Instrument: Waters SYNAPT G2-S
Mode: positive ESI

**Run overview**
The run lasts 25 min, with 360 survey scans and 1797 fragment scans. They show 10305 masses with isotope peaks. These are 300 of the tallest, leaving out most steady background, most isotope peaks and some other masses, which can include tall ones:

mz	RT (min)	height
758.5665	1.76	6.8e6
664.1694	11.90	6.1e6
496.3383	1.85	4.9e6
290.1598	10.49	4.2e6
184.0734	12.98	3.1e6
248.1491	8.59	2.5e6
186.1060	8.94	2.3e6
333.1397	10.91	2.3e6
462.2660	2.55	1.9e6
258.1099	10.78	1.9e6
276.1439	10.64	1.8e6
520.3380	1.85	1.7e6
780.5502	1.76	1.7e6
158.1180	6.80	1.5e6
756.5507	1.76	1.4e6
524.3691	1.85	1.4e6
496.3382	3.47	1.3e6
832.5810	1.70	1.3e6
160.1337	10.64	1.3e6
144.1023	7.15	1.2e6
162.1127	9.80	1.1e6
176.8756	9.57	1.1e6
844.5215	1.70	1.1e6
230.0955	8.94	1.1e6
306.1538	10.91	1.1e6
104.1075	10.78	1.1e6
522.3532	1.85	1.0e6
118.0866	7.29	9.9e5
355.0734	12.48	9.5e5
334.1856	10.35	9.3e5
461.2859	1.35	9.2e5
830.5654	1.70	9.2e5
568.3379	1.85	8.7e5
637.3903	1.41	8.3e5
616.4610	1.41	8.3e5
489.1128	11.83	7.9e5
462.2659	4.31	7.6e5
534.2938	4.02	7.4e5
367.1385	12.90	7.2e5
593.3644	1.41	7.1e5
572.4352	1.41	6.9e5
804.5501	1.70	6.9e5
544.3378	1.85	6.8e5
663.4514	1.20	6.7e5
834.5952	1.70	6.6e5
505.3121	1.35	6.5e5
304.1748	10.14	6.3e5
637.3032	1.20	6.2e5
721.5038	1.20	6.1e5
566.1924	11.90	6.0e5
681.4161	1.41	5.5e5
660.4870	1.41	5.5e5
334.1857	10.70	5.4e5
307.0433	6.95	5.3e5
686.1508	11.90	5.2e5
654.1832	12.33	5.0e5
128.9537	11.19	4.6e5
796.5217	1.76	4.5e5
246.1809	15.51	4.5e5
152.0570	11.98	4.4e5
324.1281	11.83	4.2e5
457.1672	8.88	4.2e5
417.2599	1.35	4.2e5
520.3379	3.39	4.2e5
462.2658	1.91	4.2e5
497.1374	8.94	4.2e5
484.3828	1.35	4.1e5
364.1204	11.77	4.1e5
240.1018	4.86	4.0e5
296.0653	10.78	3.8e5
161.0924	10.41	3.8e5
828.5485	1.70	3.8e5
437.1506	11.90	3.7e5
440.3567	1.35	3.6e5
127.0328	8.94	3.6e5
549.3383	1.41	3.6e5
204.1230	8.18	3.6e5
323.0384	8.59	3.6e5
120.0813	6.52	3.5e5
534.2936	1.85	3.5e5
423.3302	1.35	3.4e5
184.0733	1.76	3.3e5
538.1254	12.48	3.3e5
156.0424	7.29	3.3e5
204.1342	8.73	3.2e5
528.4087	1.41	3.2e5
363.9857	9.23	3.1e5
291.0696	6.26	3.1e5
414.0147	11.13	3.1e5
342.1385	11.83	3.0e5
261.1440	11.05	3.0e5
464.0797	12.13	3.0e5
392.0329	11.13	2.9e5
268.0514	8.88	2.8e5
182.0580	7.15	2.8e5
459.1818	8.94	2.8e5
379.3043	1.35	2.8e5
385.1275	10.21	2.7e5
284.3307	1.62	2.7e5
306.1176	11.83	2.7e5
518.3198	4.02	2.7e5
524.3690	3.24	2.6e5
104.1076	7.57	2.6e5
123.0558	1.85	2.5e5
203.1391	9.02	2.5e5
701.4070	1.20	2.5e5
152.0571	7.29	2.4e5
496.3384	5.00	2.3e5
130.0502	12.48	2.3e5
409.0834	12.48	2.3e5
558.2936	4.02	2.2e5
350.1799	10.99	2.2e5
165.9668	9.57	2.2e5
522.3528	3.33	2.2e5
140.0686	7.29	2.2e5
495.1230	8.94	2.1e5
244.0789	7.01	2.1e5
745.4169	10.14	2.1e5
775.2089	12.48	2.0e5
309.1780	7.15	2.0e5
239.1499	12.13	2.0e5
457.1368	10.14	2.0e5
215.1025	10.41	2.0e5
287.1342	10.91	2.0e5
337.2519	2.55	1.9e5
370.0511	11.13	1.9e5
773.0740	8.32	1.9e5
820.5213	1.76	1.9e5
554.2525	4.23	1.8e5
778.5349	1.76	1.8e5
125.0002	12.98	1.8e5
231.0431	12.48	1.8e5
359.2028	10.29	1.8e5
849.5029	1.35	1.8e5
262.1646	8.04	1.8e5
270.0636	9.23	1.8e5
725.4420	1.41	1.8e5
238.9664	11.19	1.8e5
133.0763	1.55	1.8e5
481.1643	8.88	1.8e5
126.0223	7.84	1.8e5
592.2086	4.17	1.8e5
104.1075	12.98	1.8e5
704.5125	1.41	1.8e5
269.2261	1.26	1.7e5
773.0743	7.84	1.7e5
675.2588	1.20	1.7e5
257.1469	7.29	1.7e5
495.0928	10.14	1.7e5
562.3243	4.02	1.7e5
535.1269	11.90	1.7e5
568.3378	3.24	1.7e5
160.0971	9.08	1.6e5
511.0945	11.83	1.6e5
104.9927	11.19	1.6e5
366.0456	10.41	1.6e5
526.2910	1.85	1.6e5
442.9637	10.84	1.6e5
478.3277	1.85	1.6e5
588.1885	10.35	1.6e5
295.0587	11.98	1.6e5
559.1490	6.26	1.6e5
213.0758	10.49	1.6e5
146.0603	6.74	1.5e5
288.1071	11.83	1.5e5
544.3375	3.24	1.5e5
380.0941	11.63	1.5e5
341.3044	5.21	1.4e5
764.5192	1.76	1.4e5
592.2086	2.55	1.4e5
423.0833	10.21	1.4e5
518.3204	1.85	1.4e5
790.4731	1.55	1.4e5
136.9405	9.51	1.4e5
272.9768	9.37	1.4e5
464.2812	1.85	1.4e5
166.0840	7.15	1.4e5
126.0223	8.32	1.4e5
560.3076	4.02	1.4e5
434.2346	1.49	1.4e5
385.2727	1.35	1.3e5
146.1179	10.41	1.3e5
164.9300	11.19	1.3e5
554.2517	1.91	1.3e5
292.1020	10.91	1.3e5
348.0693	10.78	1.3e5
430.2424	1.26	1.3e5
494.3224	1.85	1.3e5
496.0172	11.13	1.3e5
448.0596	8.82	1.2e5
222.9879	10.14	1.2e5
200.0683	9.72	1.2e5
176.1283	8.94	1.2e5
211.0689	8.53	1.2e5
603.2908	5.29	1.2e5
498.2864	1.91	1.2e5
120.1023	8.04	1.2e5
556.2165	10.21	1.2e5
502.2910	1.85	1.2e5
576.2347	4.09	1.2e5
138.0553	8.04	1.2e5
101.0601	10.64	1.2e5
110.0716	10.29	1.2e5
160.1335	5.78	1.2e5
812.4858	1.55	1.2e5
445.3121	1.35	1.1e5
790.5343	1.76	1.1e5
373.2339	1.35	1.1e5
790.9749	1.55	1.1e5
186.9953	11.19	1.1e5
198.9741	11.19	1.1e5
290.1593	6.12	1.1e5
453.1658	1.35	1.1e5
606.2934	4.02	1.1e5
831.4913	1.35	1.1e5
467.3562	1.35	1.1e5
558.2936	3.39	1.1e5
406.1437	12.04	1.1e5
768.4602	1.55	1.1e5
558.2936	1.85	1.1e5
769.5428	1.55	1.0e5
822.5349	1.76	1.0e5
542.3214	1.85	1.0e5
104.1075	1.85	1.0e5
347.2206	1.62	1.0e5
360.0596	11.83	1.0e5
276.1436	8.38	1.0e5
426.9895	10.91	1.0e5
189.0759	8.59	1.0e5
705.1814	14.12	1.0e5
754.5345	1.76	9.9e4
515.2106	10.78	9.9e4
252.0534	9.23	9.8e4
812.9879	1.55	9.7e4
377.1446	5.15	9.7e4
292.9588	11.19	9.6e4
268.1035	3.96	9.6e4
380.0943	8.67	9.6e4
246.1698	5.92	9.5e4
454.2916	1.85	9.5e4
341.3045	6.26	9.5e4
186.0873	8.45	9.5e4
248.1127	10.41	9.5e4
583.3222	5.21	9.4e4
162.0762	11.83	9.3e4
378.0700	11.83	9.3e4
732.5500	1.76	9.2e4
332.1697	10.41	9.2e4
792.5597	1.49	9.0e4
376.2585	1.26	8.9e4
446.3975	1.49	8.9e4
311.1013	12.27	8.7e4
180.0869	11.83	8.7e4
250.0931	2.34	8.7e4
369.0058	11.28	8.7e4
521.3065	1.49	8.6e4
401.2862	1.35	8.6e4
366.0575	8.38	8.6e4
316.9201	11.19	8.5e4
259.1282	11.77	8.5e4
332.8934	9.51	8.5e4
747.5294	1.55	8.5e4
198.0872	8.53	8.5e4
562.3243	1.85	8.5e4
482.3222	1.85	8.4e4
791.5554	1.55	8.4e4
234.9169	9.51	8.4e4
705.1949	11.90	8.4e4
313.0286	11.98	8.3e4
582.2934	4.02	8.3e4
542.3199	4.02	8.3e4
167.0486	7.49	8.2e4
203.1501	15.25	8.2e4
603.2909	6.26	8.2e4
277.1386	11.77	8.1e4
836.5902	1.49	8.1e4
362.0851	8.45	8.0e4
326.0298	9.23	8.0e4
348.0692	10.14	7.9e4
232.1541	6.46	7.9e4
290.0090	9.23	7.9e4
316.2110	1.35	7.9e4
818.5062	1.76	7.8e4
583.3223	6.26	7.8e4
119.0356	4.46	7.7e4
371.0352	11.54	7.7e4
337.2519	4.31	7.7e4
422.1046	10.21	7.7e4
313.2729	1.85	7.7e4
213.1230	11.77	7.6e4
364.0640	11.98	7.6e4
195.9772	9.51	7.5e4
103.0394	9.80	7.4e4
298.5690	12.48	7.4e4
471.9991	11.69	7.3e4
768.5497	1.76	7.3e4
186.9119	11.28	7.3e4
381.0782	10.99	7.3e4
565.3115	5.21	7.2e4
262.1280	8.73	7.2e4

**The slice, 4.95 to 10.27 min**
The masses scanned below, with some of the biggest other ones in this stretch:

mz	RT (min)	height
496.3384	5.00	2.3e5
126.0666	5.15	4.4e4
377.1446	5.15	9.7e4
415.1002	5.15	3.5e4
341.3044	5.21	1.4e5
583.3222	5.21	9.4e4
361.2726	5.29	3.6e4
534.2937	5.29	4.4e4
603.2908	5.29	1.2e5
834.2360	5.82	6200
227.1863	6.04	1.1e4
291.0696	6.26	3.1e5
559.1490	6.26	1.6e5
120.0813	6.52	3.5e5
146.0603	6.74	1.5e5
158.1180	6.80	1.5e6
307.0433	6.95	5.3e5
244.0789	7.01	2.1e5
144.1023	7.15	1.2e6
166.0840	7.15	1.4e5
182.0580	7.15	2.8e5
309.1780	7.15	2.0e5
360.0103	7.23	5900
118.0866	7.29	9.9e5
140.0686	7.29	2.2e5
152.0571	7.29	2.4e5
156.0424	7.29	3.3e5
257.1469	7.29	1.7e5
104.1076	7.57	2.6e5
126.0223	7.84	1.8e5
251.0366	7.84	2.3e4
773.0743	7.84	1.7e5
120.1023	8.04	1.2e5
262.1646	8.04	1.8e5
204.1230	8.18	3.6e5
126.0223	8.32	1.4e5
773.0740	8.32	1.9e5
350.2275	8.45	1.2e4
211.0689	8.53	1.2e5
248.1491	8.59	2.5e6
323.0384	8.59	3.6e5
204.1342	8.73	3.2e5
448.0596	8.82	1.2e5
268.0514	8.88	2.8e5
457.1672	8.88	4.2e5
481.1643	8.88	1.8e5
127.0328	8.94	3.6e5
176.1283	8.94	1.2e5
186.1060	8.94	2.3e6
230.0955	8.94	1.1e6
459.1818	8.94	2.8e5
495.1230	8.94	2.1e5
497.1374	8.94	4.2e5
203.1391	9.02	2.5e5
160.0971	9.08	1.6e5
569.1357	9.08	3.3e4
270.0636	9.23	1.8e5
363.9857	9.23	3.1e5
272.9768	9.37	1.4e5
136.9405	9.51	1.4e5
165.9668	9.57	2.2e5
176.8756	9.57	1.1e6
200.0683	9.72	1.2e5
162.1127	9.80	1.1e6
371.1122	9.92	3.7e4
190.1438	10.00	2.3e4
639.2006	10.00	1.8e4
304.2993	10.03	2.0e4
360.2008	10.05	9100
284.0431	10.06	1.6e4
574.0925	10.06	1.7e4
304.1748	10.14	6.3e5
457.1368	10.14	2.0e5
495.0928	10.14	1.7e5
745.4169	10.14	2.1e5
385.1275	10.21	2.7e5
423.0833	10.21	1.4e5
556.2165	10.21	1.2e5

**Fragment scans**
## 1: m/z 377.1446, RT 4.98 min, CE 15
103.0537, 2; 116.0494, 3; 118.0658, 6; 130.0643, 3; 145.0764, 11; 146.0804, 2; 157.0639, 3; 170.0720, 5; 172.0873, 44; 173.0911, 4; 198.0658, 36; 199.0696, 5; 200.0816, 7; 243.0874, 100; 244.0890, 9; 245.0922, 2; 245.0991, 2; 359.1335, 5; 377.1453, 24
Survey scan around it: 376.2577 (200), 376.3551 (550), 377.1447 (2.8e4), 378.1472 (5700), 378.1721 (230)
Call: Tentative: Riboflavin (C17H20N4O6, [M+H]+), Cc1cc2nc3c(=O)[nH]c(=O)nc-3n(CC(O)C(O)C(O)CO)c2cc1C, or a close isomer. Belongs to Pteridines and derivatives.
Peaks: m/z 172.0873 C10H10N3+ | m/z 198.0658 C11H8N3O+ | m/z 200.0816 C11H10N3O+ | m/z 377.1453 precursor

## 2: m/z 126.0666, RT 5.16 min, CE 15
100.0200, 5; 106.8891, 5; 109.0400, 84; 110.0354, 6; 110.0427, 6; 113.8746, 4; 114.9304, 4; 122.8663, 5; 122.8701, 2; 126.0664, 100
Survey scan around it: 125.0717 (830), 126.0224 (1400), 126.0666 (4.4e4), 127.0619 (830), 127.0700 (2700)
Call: Losses from the precursor: NH3 to 109.0400. Small ions: 109.0400 C5H5N2O+.

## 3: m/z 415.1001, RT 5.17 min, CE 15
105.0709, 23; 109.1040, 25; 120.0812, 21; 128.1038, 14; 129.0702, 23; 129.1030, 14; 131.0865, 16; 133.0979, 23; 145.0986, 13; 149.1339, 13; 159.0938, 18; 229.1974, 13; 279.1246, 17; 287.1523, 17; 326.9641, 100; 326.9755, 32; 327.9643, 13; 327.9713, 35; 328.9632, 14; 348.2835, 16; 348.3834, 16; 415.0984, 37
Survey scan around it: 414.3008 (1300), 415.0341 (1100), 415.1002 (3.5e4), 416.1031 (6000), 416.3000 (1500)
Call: Elutes with scan 1, and the two masses fit one molecule, C17H20N4O6, as [M+H]+ there and [M+K]+ here. So this ion is probably C17H20KN4O6+.

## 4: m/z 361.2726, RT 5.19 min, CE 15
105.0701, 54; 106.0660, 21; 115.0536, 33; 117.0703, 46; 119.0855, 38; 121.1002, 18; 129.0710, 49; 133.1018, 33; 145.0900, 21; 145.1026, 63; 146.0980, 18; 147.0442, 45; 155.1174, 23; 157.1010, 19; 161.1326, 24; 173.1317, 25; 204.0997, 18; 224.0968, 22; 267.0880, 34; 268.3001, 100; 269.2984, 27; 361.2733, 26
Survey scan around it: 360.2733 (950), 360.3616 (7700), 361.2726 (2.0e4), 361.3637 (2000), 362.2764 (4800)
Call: Ion formula C23H37O3+; adduct and structure open. A better scan would help confirm this.

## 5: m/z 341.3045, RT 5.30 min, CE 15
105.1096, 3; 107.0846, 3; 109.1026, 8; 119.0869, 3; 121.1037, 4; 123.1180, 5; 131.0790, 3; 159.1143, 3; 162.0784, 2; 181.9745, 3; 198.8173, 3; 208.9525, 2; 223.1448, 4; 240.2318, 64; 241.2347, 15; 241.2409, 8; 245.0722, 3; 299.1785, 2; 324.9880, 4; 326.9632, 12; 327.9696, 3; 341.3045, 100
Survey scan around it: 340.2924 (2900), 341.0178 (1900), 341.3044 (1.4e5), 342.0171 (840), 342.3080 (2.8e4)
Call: Best ion formula, uncertain: C21H41O3+. Possibly formed in the source.

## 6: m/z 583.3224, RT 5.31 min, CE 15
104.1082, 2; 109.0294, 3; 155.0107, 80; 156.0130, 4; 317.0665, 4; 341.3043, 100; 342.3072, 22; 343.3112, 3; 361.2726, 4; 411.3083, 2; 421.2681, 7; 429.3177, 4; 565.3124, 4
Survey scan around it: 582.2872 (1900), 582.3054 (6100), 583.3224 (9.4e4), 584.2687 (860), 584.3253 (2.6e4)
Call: A weak lead: LPI 18:0, C27H53O12P, [M+H-H2O]+. (p = 0.65).
Peaks: m/z 155.0107 C3H8O5P+ | m/z 341.3043 C21H41O3+

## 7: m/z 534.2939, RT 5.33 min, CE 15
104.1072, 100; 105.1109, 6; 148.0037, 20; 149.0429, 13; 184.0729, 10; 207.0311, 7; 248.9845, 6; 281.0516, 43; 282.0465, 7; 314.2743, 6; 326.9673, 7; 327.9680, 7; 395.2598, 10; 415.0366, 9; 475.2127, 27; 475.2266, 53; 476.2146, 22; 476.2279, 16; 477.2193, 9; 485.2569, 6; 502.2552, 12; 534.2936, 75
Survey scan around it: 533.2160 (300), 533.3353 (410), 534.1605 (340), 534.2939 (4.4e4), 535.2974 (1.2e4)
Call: Best ion formula, uncertain: C24H50KNO7P+. A better scan would help confirm this.

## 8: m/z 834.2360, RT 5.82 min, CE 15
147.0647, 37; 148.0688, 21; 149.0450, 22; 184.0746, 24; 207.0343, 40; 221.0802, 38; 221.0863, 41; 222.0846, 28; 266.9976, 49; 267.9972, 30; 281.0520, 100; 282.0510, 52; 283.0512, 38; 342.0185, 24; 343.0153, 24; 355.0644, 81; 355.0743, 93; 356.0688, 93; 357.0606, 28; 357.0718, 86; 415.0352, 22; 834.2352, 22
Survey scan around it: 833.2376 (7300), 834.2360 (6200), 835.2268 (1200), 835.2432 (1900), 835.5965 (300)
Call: Likely siloxane background ion. (p = 0.95)

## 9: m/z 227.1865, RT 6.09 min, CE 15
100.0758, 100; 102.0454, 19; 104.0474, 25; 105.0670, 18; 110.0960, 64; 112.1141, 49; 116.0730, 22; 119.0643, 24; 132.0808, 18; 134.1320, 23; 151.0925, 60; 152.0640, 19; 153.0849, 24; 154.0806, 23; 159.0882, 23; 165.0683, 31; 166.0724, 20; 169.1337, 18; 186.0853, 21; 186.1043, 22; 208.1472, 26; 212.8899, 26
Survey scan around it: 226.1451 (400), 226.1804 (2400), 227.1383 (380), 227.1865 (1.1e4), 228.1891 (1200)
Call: Small ions: 169.1337 C9H17N2O+, 110.0960 C7H12N+, 100.0758 C5H10NO+.

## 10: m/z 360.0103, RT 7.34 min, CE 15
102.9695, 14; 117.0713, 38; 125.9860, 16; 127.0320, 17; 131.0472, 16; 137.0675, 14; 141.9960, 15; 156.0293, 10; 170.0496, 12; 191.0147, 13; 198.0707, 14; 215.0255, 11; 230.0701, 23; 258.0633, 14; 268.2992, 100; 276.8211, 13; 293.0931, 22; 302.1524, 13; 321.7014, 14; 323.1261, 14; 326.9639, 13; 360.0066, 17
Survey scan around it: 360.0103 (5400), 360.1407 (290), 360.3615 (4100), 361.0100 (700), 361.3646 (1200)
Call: Unassigned. The spectrum may be mixed.

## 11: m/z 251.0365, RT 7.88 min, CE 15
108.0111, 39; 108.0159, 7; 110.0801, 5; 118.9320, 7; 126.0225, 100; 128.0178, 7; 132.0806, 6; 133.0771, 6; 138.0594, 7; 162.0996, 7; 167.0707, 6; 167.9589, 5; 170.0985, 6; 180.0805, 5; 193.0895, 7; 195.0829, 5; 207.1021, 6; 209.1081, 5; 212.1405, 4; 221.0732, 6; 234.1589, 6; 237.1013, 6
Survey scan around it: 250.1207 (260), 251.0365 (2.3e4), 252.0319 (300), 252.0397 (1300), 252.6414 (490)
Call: Ion formula C4H15N2O6S2+; adduct and structure open. This ion alone may not settle the call. (p = 0.90).
Peaks: m/z 108.0111 C2H6NO2S+ | m/z 126.0225 C2H8NO3S+ | m/z 138.0594 C4H12NO2S+

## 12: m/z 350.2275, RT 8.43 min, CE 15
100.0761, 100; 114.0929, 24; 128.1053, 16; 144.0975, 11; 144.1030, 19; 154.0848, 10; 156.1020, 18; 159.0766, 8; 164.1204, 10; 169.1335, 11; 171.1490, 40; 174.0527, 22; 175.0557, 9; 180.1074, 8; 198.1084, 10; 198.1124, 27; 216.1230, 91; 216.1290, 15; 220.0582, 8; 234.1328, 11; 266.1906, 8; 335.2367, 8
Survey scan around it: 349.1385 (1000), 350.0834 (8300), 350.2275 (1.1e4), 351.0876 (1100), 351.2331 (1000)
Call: Formula candidates: C15H32N3O6+ 0.12. Small ions: 159.0766 C6H11N2O3+, 156.1020 C8H14NO2+, 100.0761 C5H10NO+. The spectrum may be mixed.

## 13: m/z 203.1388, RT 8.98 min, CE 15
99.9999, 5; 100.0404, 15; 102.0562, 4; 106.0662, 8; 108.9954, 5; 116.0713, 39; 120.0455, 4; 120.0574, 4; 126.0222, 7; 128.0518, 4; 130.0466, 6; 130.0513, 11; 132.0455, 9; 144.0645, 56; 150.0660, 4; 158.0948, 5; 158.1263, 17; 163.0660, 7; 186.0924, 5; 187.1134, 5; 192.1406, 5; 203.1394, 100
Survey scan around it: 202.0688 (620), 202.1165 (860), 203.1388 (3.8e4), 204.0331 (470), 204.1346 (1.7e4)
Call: Small ions: 116.0713 C5H10NO2+.

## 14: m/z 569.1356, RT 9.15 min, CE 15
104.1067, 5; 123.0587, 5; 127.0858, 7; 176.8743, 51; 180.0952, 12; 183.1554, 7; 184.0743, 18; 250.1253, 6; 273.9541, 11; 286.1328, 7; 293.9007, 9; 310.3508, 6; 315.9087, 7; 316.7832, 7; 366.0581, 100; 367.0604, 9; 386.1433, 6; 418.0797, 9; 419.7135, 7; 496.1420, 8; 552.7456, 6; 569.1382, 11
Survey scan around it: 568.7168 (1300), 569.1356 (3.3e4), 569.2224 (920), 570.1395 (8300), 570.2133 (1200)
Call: Losses from the precursor: C8H13NO5 to 366.0581. Small ions: 104.1067 C5H14NO+.

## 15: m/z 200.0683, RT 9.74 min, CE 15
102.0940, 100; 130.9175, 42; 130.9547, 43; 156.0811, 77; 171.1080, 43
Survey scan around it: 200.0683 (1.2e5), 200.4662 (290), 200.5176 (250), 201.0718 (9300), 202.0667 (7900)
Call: Best ion formula, uncertain: C7H15KNO3+. This ion alone may not settle the call. Much of the strong signal is not assigned to this ion.

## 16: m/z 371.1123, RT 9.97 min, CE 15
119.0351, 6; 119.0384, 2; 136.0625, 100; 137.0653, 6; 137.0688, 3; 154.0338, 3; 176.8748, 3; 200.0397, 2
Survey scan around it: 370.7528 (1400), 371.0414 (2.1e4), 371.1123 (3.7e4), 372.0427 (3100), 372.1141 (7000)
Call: Likely formula C13H18N6O5S ([M+H]+, ion C13H19N6O5S+). (p = 1.00). Likely class: 5'-deoxyribonucleosides.
Peaks: m/z 119.0351 C5H3N4+ | m/z 136.0625 C5H6N5+
Candidates for C13H18N6O5S [M+H]+, with the chance of each: s-adenosyl-l-cysteine, Nc1ncnc2c1ncn2C1OC(CSCC(N)C(=O)O)C(O)C1O 55% | something else 45%

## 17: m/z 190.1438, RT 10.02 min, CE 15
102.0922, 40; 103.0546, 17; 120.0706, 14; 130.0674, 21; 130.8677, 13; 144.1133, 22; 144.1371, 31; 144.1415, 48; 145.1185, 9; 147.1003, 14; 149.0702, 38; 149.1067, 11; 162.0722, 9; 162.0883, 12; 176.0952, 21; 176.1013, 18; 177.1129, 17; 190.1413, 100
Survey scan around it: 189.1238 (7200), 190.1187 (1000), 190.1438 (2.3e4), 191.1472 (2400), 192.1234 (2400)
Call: Small ions: 144.1133 C6H14N3O+, 102.0922 C5H12NO+.

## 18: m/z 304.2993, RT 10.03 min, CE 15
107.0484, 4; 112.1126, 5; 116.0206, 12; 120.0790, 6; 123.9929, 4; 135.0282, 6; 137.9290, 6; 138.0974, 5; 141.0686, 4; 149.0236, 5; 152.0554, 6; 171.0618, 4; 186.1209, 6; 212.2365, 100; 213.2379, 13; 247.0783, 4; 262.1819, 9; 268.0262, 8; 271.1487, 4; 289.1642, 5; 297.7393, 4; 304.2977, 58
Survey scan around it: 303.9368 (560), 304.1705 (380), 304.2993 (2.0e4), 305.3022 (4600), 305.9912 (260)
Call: Best ion formula, uncertain: C21H38N+.

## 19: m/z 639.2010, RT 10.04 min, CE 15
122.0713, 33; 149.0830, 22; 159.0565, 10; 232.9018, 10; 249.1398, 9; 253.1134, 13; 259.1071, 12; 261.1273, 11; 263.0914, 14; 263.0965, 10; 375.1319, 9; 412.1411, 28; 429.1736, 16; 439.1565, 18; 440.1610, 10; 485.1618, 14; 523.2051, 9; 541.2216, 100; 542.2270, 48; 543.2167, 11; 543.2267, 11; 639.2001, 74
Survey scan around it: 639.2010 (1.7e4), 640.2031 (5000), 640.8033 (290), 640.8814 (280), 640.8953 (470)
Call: Formula candidates: C36H32N4NaO4S+ 0.11. Small ions: 122.0713 C6H8N3+.

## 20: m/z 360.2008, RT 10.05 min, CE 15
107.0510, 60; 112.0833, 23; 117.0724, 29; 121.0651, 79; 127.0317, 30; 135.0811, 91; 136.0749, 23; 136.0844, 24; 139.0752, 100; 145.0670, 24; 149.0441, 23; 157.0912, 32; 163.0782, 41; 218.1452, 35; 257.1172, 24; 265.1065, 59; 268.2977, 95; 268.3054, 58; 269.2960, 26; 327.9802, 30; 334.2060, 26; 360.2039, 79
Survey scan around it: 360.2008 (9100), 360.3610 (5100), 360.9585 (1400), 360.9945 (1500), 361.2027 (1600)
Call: Best ion formula, uncertain: C17H30NO7+. The spectrum may be mixed.

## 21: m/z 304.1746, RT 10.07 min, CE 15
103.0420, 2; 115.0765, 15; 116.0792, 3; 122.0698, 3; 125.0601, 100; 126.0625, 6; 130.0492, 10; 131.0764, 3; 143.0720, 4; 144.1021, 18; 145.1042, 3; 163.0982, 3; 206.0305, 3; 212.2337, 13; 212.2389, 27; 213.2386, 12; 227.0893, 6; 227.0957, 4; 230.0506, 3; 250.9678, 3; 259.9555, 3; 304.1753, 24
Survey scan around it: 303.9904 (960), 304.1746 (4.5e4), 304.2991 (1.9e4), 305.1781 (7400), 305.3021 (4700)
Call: Best ion formula, uncertain: C15H22N5O2+. The call may need more than this one scan. (p = 0.73).
Peaks: m/z 115.0765 C6H11O2+ | m/z 125.0601 C7H9O2+ | m/z 144.1021 C7H14NO2+ | m/z 304.1753 precursor
Candidates for C15H21N5O2 [M+H]+, with the chance of each: N=C(N)NCCCC1NC(=O)C(Cc2ccccc2)NC1=O 39% | something else 61%

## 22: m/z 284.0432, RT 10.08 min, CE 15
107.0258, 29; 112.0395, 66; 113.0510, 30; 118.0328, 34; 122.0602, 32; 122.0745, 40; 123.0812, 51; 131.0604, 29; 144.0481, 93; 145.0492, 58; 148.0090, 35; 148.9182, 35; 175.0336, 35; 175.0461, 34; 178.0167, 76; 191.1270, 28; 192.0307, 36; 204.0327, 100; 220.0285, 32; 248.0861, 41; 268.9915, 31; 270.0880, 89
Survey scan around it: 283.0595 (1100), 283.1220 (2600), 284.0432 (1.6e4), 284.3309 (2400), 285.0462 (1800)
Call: Losses from the precursor: CH2O2 + H2O to 220.0285. Small ions: 131.0604 C8H7N2+, 123.0812 C8H11O+, 122.0602 C7H8NO+, 112.0395 C5H6NO2+.

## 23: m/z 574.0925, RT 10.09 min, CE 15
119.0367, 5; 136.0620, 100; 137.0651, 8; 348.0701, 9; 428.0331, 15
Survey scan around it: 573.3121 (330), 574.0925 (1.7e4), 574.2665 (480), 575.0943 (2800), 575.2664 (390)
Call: Likely formula C16H25N5O14P2 ([M+H]+, ion C16H26N5O14P2+). (p = 0.98).
Peaks: m/z 136.0620 C5H6N5+
Candidates for C16H25N5O14P2 [M+H]+, with the chance of each: CC1OC(OP(=O)(O)OP(=O)(O)OCC2OC(n3cnc4c(N)ncnc43)C(O)C2O)C(O)C(O)C1O 17% | CC(OP(=O)(OCC1OC(n2cnc3c(N)ncnc32)C(O)C1O)OP(=O)(O)O)C(O)C(O)C(O)C=O 4% | something else 79%

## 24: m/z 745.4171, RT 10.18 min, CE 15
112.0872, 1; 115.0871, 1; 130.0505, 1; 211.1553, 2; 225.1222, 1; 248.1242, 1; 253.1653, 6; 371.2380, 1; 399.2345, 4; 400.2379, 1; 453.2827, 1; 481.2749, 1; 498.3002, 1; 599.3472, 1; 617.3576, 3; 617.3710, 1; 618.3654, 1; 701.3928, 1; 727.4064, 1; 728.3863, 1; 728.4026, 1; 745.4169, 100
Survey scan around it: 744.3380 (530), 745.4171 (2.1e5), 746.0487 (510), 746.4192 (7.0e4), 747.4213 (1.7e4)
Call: Formula candidates: C31H57N10O11+ 0.09. Small ions: 130.0505 C5H8NO3+, 115.0871 C5H11N2O+, 112.0872 C5H10N3+.

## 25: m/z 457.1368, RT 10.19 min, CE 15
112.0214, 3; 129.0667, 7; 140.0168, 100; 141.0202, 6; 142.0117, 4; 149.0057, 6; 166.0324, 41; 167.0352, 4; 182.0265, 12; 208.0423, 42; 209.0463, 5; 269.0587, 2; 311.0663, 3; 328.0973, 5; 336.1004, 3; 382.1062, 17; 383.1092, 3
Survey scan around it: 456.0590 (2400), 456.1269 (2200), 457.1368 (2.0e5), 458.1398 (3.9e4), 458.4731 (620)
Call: Likely formula C18H24N4O8S ([M+H]+, ion C18H25N4O8S+). (p = 1.00). Likely class: Carboxylic acids and derivatives.
Peaks: m/z 129.0667 C5H9N2O2+ | m/z 140.0168 C6H6NOS+ | m/z 149.0057 C8H5OS+ | m/z 166.0324 C8H8NOS+ | m/z 182.0265 C8H8NO2S+ | m/z 208.0423 C10H10NO2S+ | m/z 328.0973 C13H18N3O5S+ | m/z 382.1062 C16H20N3O6S+ loss of C2H5NO2
Candidates for C18H24N4O8S [M+H]+, with the chance of each: acetaminophen glutathione conjugate, CC(=O)Nc1ccc(O)c(SCC(NC(=O)CCC(N)C(=O)O)C(=O)NCC(=O)O)c1 52% | something else 48%

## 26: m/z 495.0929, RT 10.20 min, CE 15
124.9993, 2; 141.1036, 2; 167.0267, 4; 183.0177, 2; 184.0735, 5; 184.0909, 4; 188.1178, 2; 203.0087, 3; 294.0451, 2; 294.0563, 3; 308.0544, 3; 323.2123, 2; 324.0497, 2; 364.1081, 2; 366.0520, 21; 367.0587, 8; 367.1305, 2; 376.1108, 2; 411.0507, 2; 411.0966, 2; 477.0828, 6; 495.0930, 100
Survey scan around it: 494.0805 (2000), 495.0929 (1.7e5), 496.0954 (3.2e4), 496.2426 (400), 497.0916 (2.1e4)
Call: Elutes with scan 25, and the two masses fit one molecule, C18H24N4O8S, as [M+H]+ there and [M+K]+ here. [M+K]+ of C18H24N4O8S; a weak lead is acetaminophen glutathione conjugate, CC(=O)Nc1ccc(O)c(SCC(NC(=O)CCC(N)C(=O)O)C(=O)NCC(=O)O)c1 or something close to it. This ion alone may not settle the call. (p = 0.56).
Peaks: m/z 167.0267 C10H8K+ | m/z 184.0909 C8H14N3S+ | m/z 188.1178 C11H14N3+ | m/z 294.0563 C12H17KNO3S+ | m/z 364.1081 C14H22NO8S+ | m/z 366.0520 C13H17KN3O5S+ | m/z 411.0507 C16H20KO8S+ loss of C2H4N4 | m/z 411.0966 C16H19N4O7S+ loss of C2H5KO | m/z 495.0930 precursor

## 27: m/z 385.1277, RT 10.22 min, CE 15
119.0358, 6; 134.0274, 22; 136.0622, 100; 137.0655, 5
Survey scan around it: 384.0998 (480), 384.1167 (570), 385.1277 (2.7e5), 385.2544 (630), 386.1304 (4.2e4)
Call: [M+H]+ of C14H20N6O5S: S-adenosylhomocysteine, Nc1ncnc2c1ncn2C1OC(CSCCC(N)C(=O)O)C(O)C1O, or an isomer much like it. (p = 0.97). Likely class: 5'-deoxyribonucleosides.
Peaks: m/z 119.0358 C5H3N4+ | m/z 134.0274 C4H8NO2S+ | m/z 136.0622 C5H6N5+
Candidates for C14H20N6O5S [M+H]+, with the chance of each: S-adenosylhomocysteine, Nc1ncnc2c1ncn2C1OC(CSCCC(N)C(=O)O)C(O)C1O 40% | something else 60%

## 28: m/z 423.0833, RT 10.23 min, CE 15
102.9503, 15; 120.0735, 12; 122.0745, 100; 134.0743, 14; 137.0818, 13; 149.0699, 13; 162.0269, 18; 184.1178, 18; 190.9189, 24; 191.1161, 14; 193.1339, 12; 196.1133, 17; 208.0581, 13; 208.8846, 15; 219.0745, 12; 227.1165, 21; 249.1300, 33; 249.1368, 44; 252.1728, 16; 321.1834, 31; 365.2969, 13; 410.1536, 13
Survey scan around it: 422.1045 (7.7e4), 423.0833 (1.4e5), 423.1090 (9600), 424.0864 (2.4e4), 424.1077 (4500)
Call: Comes out with scan 27, and together they fit one molecule, C14H20N6O5S, as [M+H]+ there and [M+K]+ here. So this ion is probably C14H20KN6O5S+.

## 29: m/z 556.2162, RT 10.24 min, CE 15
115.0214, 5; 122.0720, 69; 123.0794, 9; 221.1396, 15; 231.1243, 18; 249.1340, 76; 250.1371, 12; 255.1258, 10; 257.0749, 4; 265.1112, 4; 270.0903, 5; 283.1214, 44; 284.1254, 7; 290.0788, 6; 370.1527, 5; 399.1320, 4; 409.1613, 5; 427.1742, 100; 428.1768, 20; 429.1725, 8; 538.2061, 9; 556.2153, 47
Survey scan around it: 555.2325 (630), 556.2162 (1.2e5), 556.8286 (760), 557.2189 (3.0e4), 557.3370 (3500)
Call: Likely formula C22H33N7O8S ([M+H]+, ion C22H34N7O8S+). (p = 0.78).
Peaks: m/z 115.0214 C5H7OS+ | m/z 122.0720 C6H8N3+ | m/z 231.1243 C12H15N4O+ | m/z 283.1214 C11H23O6S+ | m/z 427.1742 C20H23N6O5+ | m/z 556.2153 precursor
Candidates for C22H33N7O8S [M+H]+, with the chance of each: CC(=C(CCO)SCC(NC(=O)CCC(N)C(=O)O)C(=O)NCC(=O)O)N(C=O)Cc1cnc(C)nc1N (in silico) 13% | something else 87%

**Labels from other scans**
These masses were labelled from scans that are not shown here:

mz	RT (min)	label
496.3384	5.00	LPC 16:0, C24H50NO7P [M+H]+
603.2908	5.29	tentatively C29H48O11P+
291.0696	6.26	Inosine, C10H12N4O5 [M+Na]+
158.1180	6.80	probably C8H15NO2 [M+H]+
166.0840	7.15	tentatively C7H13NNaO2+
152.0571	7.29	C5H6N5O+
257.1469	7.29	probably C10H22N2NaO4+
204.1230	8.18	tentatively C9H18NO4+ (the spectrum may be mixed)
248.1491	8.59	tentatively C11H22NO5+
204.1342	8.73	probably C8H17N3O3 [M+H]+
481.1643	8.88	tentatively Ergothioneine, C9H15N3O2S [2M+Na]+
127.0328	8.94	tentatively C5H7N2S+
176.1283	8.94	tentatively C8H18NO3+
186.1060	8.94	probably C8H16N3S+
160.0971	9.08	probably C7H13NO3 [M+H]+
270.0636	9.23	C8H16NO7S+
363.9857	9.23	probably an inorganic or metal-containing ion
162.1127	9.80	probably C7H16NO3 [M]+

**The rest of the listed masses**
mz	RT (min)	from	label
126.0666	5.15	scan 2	unknown
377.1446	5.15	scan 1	tentatively Riboflavin or an isomer, C17H20N4O6 [M+H]+
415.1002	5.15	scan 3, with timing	probably [M+K]+ of the molecule that gives 377.1446 (tentatively Riboflavin or an isomer)
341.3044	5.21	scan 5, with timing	C21H41O3+, probably an in-source fragment of the molecule that gives 583.3222 (tentatively LPI 18:0)
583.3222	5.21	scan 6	tentatively LPI 18:0, C27H53O12P [M+H-H2O]+
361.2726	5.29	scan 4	probably C23H37O3+
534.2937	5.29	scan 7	tentatively C24H50KNO7P+
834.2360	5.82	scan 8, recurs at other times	probably a siloxane background ion (perhaps background, or a peak's tail)
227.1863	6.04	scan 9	unknown
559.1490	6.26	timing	probably [2M+Na]+ of the molecule that gives 291.0696 (Inosine)
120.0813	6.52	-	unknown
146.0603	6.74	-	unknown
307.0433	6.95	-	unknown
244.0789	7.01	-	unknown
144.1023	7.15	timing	probably [M+H]+ of the molecule that gives 166.0840 (tentatively C7H13NO2)
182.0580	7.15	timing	probably [M+K]+ of the molecule that gives 166.0840 (tentatively C7H13NO2)
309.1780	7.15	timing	probably [2M+Na]+ of the molecule that gives 166.0840 (tentatively C7H13NO2)
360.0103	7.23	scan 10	unknown
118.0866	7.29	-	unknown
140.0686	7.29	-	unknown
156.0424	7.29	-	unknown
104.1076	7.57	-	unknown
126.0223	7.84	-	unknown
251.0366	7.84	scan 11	probably C4H15N2O6S2+
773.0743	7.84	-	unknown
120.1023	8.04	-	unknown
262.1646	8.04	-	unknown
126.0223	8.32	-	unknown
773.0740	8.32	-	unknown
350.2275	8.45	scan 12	unknown
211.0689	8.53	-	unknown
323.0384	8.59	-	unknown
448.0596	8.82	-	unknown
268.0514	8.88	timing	probably [M+K]+ of the molecule that gives 481.1643 (tentatively Ergothioneine)
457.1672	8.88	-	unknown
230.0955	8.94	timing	probably [M+H]+ of the molecule that gives 481.1643 (tentatively Ergothioneine)
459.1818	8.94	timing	probably [2M+H]+ of the molecule that gives 481.1643 (tentatively Ergothioneine)
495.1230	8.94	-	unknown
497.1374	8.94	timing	probably [2M+K]+ of the molecule that gives 481.1643 (tentatively Ergothioneine)
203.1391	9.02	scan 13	unknown
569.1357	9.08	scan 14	unknown
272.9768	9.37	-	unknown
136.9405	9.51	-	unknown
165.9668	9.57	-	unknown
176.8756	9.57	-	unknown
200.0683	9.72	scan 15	tentatively C7H15KNO3+ (the spectrum may be mixed)
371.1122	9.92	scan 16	probably C13H18N6O5S [M+H]+
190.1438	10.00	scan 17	unknown
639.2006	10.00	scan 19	unknown
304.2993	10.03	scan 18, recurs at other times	tentatively C21H38N+ (perhaps background, or a peak's tail)
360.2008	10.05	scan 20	tentatively C17H30NO7+ (the spectrum may be mixed)
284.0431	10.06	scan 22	unknown
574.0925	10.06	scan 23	probably C16H25N5O14P2 [M+H]+
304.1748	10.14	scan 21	tentatively C15H22N5O2+
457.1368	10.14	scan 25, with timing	probably [M+H]+ of the molecule that gives 495.0928 (tentatively acetaminophen glutathione conjugate or an isomer)
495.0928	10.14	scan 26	tentatively acetaminophen glutathione conjugate or an isomer, C18H24N4O8S [M+K]+
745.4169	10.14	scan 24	unknown
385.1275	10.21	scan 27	S-adenosylhomocysteine or an isomer, C14H20N6O5S [M+H]+
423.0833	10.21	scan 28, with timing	probably [M+K]+ of the molecule that gives 385.1275 (S-adenosylhomocysteine or an isomer)
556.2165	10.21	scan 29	probably C22H33N7O8S [M+H]+

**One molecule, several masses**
- At 5.15 min, 2 masses probably come from one molecule, tentatively Riboflavin or an isomer (C17H20N4O6): 377.1446 [M+H]+ and 415.1002 [M+K]+.
- At 5.21 min, 2 masses probably come from one molecule, tentatively LPI 18:0 (C27H53O12P): 583.3222 [M+H-H2O]+ and 341.3044 fragment.
- At 6.26 min, 2 masses probably come from one molecule, Inosine (C10H12N4O5): 291.0696 [M+Na]+ and 559.1490 [2M+Na]+.
- At 7.15 min, 4 masses probably come from one molecule, C7H13NO2: 166.0840 [M+Na]+, 144.1023 [M+H]+, 182.0580 [M+K]+ and 309.1780 [2M+Na]+.
- At 8.88 min, 5 masses probably come from one molecule, tentatively Ergothioneine (C9H15N3O2S): 481.1643 [2M+Na]+, 230.0955 [M+H]+, 268.0514 [M+K]+, 459.1818 [2M+H]+ and 497.1374 [2M+K]+.
- At 10.14 min, 2 masses probably come from one molecule, tentatively acetaminophen glutathione conjugate or an isomer (C18H24N4O8S): 495.0928 [M+K]+ and 457.1368 [M+H]+.
- At 10.21 min, 2 masses probably come from one molecule, S-adenosylhomocysteine or an isomer (C14H20N6O5S): 385.1275 [M+H]+ and 423.0833 [M+K]+.